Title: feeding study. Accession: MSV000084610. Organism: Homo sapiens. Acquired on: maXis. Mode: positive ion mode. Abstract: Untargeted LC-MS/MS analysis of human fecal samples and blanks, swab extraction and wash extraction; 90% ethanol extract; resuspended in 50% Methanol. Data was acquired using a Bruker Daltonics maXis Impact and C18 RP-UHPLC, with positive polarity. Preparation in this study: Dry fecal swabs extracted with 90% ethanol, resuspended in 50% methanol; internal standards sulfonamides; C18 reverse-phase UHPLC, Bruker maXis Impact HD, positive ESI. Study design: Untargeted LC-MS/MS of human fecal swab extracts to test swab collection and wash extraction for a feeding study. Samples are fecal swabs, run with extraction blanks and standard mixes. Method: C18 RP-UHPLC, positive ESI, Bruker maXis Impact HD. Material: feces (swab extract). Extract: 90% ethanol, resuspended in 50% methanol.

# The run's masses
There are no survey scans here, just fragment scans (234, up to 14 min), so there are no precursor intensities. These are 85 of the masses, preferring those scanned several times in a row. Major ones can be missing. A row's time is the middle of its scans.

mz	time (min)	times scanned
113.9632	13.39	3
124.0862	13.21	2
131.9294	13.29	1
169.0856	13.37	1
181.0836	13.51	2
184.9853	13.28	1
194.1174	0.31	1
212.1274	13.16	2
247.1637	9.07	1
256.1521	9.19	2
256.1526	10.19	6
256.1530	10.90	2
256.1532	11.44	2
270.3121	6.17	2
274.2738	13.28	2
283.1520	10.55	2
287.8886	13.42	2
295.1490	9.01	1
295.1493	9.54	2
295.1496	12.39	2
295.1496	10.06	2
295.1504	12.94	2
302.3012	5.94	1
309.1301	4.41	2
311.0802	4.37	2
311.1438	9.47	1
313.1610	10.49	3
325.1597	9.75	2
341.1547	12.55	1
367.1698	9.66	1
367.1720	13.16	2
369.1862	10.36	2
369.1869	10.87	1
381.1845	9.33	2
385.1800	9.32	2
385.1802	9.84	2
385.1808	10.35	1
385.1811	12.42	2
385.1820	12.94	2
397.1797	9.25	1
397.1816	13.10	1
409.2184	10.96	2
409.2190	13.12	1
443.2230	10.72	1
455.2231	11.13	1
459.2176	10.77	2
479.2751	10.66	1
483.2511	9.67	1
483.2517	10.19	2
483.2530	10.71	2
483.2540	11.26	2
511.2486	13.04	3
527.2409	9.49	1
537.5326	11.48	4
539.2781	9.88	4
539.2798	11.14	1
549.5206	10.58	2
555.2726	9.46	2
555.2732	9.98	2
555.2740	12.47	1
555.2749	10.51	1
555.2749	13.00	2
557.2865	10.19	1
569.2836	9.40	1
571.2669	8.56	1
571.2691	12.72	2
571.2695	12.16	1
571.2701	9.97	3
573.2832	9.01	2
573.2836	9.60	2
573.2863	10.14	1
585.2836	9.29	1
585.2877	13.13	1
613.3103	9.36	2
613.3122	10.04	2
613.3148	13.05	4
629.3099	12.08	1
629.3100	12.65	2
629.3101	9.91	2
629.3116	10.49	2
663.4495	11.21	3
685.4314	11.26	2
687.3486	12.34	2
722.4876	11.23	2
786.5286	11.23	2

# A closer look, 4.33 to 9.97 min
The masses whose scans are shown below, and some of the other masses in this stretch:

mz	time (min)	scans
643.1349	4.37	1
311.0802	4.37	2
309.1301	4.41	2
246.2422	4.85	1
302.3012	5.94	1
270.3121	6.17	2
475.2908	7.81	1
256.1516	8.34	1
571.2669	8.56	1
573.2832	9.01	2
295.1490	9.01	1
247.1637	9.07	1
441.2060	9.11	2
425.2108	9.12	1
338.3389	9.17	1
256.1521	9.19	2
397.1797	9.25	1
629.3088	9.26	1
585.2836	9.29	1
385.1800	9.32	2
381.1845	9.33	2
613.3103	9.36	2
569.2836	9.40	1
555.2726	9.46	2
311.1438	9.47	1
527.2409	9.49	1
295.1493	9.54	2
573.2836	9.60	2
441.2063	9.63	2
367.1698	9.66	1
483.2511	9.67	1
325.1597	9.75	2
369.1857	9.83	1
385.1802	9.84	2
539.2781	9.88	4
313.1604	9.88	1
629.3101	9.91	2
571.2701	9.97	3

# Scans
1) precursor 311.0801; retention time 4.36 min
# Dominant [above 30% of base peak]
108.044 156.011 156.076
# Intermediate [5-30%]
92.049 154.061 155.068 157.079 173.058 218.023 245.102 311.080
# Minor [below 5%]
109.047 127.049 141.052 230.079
Likely Sulfadimethoxine, COc1cc(NS(=O)(=O)c2ccc(N)cc2)nc(OC)n1 (C12H14N4O4S, [M+H]+). Likely class: Benzene and substituted derivatives.
Ranked candidates for C12H14N4O4S [M+H]+: Sulfadimethoxine, COc1cc(NS(=O)(=O)c2ccc(N)cc2)nc(OC)n1 (0.79); sulphamoprine, COc1cc(OC)nc(NS(=O)(=O)c2ccc(N)cc2)n1 (0.09); Sulfadoxine, COc1ncnc(NS(=O)(=O)c2ccc(N)cc2)c1OC (0.05); other (0.07)
Peak formulas, by exact mass: 92.049 C6H6N+ from *c1ccc(N)cc1; 108.044 C6H6NO+; 154.061 C6H8N3O2+ from *Nc1cc(OC)nc(OC)n1; 156.011 C6H6NO2S+ from *S(=O)(=O)c1ccc(N)cc1; 156.076 C6H10N3O2+ from *Nc1cc(OC)nc(OC)n1; 218.023 C6H8N3O4S+ from *S(=O)(=O)Nc1cc(OC)nc(OC)n1; 245.102 C12H13N4O2+ (H2O2S lost); 311.080 C12H15N4O4S+ (precursor)

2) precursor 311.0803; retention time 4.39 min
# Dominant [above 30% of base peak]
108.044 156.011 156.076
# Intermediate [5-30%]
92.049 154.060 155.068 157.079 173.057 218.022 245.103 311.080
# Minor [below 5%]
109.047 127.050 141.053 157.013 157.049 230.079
Likely Sulfadimethoxine, COc1cc(NS(=O)(=O)c2ccc(N)cc2)nc(OC)n1 (C12H14N4O4S, [M+H]+). Likely class: Benzene and substituted derivatives.
Ranked candidates for C12H14N4O4S [M+H]+: Sulfadimethoxine, COc1cc(NS(=O)(=O)c2ccc(N)cc2)nc(OC)n1 (0.79); sulphamoprine, COc1cc(OC)nc(NS(=O)(=O)c2ccc(N)cc2)n1 (0.09); Sulfadoxine, COc1ncnc(NS(=O)(=O)c2ccc(N)cc2)c1OC (0.05); other (0.07)
Peak formulas, by exact mass: 92.049 C6H6N+ from *c1ccc(N)cc1; 108.044 C6H6NO+; 154.060 C6H8N3O2+ from *Nc1cc(OC)nc(OC)n1; 156.011 C6H6NO2S+ from *S(=O)(=O)c1ccc(N)cc1; 156.076 C6H10N3O2+ from *Nc1cc(OC)nc(OC)n1; 173.057 C6H9N2O4+; 218.022 C6H8N3O4S+ from *S(=O)(=O)Nc1cc(OC)nc(OC)n1; 245.103 C12H13N4O2+ (H2O2S lost); 311.080 C12H15N4O4S+ (precursor)

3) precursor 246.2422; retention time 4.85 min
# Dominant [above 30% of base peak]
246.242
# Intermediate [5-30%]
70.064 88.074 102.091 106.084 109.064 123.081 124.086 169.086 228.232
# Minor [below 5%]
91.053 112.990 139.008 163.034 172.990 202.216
Ion formula C14H32NO2+; adduct and structure open. This scan alone may not settle the call.

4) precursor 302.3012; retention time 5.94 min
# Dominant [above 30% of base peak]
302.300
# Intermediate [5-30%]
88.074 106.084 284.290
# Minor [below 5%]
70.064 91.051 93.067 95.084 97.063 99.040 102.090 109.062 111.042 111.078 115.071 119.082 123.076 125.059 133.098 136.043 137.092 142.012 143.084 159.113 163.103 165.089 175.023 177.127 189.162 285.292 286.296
Neutral losses: H2O to 284.290. Fragments with one fitting formula: 88.074 C4H10NO+, 70.064 C4H8N+. No formula scored well. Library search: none.

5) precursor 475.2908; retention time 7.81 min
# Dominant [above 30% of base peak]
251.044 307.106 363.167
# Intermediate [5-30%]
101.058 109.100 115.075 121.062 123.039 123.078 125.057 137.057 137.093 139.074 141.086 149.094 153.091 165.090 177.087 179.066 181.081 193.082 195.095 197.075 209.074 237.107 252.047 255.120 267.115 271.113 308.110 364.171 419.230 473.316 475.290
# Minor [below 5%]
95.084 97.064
Likely formula C28H43O4P ([M+H]+, ion C28H44O4P+). Some main peaks are unassigned, so the spectrum may be mixed.

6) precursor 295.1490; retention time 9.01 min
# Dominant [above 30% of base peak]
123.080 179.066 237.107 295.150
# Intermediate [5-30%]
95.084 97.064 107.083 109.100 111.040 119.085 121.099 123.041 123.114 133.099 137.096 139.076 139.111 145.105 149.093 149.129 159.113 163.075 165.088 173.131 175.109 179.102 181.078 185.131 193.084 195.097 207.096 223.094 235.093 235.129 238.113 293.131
Best ion formula, uncertain: C12H19N6O3+. The call may need more than this one scan.
Ranked candidates for C12H18N6O3 [M+H]+: Puromycin aminonucleoside, CN(C)c1ncnc2c1ncn2C1OC(CO)C(N)C1O (0.44); CN(C)c1ncnc2c1ncn2C1OC(CO)C(O)C1N (0.03); other (0.53)
Peak formulas, by exact mass: 97.064 C6H9O+; 109.100 C8H13+; 149.093 C5H13N2O3+; 159.113 C7H15N2O2+; 165.088 C6H9N6+; 175.109 C7H15N2O3+; 235.093 C9H11N6O2+ (C3H8O lost)

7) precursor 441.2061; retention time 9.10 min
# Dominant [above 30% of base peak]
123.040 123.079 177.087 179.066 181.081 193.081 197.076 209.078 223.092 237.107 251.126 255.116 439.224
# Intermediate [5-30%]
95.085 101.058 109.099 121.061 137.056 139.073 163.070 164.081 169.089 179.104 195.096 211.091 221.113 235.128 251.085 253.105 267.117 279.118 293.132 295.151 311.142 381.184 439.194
Neutral losses: C2H4O2 to 381.184. No formula scored well. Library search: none.

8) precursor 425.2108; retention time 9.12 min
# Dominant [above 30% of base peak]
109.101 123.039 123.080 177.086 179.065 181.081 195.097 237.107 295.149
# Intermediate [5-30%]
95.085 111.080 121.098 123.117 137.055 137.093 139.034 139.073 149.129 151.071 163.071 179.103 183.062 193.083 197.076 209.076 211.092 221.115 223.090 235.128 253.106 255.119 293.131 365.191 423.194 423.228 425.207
Neutral losses: C2H4O2 to 365.191. Ranked ion formulas (unconfirmed): C21H33N2O5S+ 0.09. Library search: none.

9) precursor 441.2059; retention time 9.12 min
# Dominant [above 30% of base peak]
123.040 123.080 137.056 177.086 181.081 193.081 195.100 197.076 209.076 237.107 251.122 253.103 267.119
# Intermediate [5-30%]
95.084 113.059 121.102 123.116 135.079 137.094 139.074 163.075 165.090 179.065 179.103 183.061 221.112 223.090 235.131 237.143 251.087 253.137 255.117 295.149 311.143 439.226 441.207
Ranked ion formulas (unconfirmed): C21H33N2O6S+ 0.09. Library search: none.

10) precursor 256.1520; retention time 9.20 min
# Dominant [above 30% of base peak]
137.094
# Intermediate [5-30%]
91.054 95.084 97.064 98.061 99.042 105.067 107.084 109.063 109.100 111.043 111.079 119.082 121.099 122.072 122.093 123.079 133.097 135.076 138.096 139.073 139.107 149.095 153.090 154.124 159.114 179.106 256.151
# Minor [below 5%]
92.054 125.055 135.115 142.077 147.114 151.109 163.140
Ion formula C13H22NO4+; adduct and structure open. Some main peaks are unassigned, so the spectrum may be mixed.

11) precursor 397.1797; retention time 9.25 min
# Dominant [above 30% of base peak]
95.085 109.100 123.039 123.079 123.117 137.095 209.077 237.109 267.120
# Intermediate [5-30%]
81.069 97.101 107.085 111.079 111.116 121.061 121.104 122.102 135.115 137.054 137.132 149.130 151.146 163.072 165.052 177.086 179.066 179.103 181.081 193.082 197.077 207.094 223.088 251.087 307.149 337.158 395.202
Neutral losses: C2H4O2 to 337.158. Fragments with one fitting formula: 123.117 C9H15+, 111.116 C8H15+, 97.101 C7H13+. No formula scored well. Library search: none.

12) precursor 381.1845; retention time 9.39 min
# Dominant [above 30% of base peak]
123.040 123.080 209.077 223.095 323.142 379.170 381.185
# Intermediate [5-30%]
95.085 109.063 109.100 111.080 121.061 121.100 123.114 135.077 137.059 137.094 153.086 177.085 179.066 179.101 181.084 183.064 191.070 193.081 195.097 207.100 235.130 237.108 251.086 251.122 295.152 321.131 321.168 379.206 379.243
Likely formula C18H30O7 ([M+Na]+, ion C18H30NaO7+). This scan alone may not settle the call.
Peak formulas, by exact mass: 95.085 C7H11+; 111.080 C7H11O+; 135.077 C7H12NaO+; 321.131 C15H22NaO6+ (C3H8O lost); 321.168 C16H26NaO5+ (C2H4O2 lost); 381.185 C18H30NaO7+ (precursor)

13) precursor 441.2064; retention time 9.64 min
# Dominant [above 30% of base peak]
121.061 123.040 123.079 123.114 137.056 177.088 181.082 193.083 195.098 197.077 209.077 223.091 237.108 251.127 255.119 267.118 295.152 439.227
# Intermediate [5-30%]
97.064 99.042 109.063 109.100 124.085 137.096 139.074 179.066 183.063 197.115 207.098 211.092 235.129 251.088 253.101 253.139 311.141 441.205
Likely formula C20H34O9 ([M+Na]+, ion C20H34NaO9+). This scan alone may not settle the call.
Peak formulas, by exact mass: 99.042 C3H8NaO2+; 109.063 C5H10NaO+; 207.098 C10H16NaO3+; 211.092 C9H16NaO4+; 251.088 C11H16NaO5+; 253.139 C12H22NaO4+; 441.205 C20H34NaO9+ (precursor)

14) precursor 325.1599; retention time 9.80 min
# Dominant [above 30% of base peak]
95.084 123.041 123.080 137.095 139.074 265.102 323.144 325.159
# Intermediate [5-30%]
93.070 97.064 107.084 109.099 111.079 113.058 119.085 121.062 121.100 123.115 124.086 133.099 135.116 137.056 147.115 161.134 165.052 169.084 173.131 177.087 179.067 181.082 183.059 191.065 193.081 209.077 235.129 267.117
Ranked ion formulas (unconfirmed): C12H25N2O8+ 0.31. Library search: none.

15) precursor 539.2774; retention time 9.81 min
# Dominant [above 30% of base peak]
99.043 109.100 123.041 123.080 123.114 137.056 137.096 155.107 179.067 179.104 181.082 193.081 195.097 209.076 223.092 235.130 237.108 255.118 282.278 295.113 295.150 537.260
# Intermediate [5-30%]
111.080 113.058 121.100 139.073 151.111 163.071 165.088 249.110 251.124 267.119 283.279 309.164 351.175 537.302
Ranked ion formulas (unconfirmed): C27H43N2O7S+ 0.15. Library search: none.

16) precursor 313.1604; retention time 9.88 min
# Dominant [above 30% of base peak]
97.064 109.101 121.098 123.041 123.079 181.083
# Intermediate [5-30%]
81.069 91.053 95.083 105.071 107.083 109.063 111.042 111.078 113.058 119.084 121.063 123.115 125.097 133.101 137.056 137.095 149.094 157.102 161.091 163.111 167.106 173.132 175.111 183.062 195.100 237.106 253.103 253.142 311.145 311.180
Best ion formula, uncertain: C14H26NaO6+. The call may need more than this one scan.
Peak formulas, by exact mass: 81.069 C6H9+; 97.064 C6H9O+; 105.071 C8H9+; 109.063 C5H10NaO+; 109.101 C8H13+; 111.042 C4H8NaO2+; 111.078 C5H12NaO+; 113.058 C4H10NaO2+; 125.097 C8H13O+; 133.101 C10H13+; 149.094 C8H14NaO+; 157.102 C12H13+; 167.106 C10H15O2+; 173.132 C13H17+

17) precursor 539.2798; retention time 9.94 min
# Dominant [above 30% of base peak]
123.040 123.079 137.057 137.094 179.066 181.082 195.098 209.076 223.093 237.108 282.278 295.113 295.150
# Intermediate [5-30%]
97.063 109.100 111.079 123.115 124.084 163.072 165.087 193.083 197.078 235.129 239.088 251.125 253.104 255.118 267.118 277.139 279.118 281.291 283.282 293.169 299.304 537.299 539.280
Ranked ion formulas (unconfirmed): C27H43N2O7S+ 0.10. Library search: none.

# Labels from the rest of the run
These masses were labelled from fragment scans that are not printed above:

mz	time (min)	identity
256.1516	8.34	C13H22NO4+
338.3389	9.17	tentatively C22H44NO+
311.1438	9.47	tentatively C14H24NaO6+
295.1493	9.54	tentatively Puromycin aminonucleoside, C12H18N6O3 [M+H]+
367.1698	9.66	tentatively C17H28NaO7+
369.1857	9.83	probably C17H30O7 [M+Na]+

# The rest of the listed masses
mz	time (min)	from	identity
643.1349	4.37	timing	probably [2M+Na]+ of the molecule that gives 311.0802 (likely Sulfadimethoxine), often an added standard
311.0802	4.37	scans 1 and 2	likely Sulfadimethoxine, C12H14N4O4S [M+H]+, often an added standard
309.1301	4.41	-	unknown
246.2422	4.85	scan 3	probably C14H32NO2+
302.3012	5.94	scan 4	unknown
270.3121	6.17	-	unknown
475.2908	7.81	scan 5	probably C28H43O4P [M+H]+ (the spectrum may be mixed)
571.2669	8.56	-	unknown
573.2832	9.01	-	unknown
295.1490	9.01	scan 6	tentatively C12H19N6O3+
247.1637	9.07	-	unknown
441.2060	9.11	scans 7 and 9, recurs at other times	unknown (perhaps background, or a peak's tail)
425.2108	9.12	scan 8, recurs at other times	unknown (perhaps background, or a peak's tail)
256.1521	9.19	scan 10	probably C13H22NO4+ (the spectrum may be mixed)
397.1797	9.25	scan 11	unknown
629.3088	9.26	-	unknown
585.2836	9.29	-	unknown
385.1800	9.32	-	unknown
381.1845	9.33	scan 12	probably C18H30O7 [M+Na]+
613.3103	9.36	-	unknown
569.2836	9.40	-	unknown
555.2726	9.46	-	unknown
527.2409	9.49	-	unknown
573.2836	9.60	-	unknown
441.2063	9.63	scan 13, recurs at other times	probably C20H34O9 [M+Na]+ (perhaps background, or a peak's tail)
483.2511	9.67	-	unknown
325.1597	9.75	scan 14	unknown
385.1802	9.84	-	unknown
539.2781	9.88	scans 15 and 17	unknown
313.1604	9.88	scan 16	tentatively C14H26NaO6+
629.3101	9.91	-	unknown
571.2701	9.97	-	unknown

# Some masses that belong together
- At 4.37 min, 2 masses probably come from one molecule, likely Sulfadimethoxine (C12H14N4O4S), often an added standard: 311.0802 [M+H]+ and 643.1349 [2M+Na]+.